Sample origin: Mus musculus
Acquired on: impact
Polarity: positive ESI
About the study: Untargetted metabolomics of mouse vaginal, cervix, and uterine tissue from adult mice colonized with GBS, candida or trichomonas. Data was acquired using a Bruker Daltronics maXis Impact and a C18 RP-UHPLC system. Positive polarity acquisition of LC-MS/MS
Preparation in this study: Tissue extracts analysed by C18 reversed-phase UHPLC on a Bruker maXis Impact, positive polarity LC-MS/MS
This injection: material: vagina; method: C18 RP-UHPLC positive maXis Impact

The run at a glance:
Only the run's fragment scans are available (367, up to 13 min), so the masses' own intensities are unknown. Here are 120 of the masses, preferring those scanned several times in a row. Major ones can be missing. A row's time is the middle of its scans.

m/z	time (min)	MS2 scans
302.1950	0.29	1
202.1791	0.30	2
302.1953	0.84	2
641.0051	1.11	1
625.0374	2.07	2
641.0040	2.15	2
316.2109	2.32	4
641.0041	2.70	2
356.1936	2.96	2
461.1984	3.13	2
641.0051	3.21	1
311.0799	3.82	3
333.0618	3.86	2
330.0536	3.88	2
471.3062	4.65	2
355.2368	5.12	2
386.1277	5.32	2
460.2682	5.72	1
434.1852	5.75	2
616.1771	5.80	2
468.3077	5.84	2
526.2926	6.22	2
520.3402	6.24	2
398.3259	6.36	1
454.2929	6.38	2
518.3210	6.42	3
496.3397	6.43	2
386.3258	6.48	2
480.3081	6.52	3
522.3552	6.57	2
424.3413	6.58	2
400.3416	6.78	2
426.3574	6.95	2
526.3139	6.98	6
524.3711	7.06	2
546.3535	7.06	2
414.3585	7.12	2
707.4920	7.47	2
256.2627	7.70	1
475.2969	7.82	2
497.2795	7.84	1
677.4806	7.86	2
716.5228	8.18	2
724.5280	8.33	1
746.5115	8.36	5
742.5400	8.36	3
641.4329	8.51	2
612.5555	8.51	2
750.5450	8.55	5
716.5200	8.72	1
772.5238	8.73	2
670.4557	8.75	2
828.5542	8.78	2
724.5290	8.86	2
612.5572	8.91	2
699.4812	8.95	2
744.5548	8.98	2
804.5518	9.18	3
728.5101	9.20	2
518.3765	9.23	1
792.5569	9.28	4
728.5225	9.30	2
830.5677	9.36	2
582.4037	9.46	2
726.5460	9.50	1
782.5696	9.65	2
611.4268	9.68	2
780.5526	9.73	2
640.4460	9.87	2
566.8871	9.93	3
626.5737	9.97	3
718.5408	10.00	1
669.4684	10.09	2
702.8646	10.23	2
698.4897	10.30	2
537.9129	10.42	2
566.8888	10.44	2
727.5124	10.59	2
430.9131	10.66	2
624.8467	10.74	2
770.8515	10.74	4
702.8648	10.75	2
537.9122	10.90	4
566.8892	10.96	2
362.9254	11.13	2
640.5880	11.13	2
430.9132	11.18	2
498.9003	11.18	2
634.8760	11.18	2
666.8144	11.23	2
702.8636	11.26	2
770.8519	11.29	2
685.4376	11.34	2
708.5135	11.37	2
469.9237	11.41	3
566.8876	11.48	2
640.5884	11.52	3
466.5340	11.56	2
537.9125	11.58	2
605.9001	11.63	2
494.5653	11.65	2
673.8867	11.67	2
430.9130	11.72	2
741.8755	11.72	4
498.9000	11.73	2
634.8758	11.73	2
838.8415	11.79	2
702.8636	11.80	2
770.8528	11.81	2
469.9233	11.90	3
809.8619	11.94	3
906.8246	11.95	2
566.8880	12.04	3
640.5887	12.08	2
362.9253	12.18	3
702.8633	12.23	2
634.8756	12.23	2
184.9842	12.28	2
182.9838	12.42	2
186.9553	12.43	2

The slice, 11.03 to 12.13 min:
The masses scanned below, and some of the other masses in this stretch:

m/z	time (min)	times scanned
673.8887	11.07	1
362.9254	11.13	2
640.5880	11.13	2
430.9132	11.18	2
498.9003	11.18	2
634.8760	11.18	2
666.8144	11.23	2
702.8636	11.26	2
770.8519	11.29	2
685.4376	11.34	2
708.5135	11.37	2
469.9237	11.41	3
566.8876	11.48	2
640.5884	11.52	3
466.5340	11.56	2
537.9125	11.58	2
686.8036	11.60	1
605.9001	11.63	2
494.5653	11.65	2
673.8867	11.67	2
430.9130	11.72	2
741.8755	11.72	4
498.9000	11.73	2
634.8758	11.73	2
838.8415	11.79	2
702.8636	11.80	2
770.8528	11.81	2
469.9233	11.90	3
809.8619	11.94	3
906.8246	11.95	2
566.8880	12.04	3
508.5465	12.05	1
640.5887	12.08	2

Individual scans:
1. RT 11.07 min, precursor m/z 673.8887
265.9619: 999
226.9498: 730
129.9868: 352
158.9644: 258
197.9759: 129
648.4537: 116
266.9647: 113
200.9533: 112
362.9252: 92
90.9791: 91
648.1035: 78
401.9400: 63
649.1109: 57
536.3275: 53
Reads as inorganic or metal-containing ion. Confidence 0.80.

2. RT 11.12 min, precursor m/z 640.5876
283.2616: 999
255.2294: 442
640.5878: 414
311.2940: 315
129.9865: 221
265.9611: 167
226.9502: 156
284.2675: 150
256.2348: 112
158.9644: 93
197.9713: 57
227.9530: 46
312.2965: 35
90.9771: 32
Tentative composition C39H78NO5+.
Assigned peaks: 255.2294 C16H31O2+ | 283.2616 C18H35O2+ | 311.2940 C20H39O2+ | 640.5878 C39H78NO5+ (precursor)

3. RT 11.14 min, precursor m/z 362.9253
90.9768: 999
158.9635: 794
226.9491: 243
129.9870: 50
Reads as salt cluster ion. Confidence 0.80.

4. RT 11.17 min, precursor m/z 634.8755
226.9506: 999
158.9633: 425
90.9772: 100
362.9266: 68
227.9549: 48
Reads as salt cluster ion. Confidence 0.80.

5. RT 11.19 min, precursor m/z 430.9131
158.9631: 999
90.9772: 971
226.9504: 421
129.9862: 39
Reads as salt cluster ion. Confidence 0.80.

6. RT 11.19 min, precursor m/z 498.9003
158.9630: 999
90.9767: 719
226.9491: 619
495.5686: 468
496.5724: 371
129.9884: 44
Reads as salt cluster ion. Confidence 0.80.

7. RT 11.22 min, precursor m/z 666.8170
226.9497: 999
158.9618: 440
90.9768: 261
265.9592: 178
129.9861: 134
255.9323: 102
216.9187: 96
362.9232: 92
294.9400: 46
Reads as inorganic or metal-containing ion. Confidence 0.80.

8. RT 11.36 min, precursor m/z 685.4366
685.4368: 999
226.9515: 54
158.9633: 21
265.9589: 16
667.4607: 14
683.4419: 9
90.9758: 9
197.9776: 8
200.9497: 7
Composition C42H63NaO4P+; not identified further. Another ion of the same compound would help confirm this.

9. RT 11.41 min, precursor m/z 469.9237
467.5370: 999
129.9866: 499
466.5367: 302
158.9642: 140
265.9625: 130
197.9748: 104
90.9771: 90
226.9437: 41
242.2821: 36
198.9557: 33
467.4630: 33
Reads as inorganic or metal-containing ion. Confidence 0.80.

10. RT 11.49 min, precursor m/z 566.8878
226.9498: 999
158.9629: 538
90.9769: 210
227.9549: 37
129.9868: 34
Reads as salt cluster ion. Confidence 0.80.

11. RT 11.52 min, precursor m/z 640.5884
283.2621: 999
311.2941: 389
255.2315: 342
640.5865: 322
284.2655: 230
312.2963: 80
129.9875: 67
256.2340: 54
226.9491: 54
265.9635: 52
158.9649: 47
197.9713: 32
Tentative composition C39H78NO5+.
Assigned peaks: 255.2315 C16H31O2+ | 283.2621 C18H35O2+ | 311.2941 C20H39O2+ | 640.5865 C39H78NO5+ (precursor)

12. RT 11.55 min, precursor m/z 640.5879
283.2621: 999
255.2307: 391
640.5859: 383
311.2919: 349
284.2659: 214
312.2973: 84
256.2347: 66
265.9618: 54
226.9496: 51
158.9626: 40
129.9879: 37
Tentative composition C39H78NO5+.
Assigned peaks: 255.2307 C16H31O2+ | 283.2621 C18H35O2+ | 311.2919 C20H39O2+ | 640.5859 C39H78NO5+ (precursor)

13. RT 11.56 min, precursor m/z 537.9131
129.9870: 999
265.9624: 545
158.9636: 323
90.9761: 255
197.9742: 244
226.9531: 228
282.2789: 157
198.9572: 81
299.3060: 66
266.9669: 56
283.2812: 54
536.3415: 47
Reads as inorganic or metal-containing ion. Confidence 0.80.

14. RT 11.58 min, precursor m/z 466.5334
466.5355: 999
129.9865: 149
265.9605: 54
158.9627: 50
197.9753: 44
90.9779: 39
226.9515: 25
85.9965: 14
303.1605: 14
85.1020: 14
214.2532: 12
Reads as inorganic or metal-containing ion. Confidence 0.80.

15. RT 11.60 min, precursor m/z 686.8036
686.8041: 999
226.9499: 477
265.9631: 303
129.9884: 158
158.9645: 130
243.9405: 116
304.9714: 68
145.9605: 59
Reads as inorganic or metal-containing ion. Confidence 0.80.

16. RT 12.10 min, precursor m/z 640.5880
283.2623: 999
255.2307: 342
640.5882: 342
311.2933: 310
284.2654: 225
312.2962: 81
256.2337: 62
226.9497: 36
Tentative composition C39H78NO5+.
Assigned peaks: 255.2307 C16H31O2+ | 283.2623 C18H35O2+ | 311.2933 C20H39O2+ | 640.5882 C39H78NO5+ (precursor)

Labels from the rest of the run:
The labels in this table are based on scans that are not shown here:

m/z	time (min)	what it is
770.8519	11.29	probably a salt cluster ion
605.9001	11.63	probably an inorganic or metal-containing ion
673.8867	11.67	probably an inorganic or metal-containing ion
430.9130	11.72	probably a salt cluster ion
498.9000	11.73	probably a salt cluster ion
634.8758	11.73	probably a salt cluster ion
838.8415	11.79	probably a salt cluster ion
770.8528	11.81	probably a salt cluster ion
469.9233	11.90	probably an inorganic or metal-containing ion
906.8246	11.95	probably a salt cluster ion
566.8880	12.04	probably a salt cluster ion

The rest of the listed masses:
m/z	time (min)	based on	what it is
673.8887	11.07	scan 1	probably an inorganic or metal-containing ion
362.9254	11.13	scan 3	probably a salt cluster ion
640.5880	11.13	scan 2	tentatively C39H78NO5+
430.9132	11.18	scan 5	probably a salt cluster ion
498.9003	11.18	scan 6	probably a salt cluster ion
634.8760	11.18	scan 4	probably a salt cluster ion
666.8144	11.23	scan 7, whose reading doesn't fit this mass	unassigned
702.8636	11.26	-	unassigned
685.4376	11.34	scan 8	probably C42H63NaO4P+
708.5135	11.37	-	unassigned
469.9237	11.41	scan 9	probably an inorganic or metal-containing ion
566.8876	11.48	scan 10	probably a salt cluster ion
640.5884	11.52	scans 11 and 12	tentatively C39H78NO5+
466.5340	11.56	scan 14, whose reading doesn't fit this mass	unassigned
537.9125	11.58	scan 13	probably an inorganic or metal-containing ion
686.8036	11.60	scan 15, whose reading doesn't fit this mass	unassigned
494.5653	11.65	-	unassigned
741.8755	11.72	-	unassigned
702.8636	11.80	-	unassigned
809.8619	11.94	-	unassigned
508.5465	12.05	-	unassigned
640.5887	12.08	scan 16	tentatively C39H78NO5+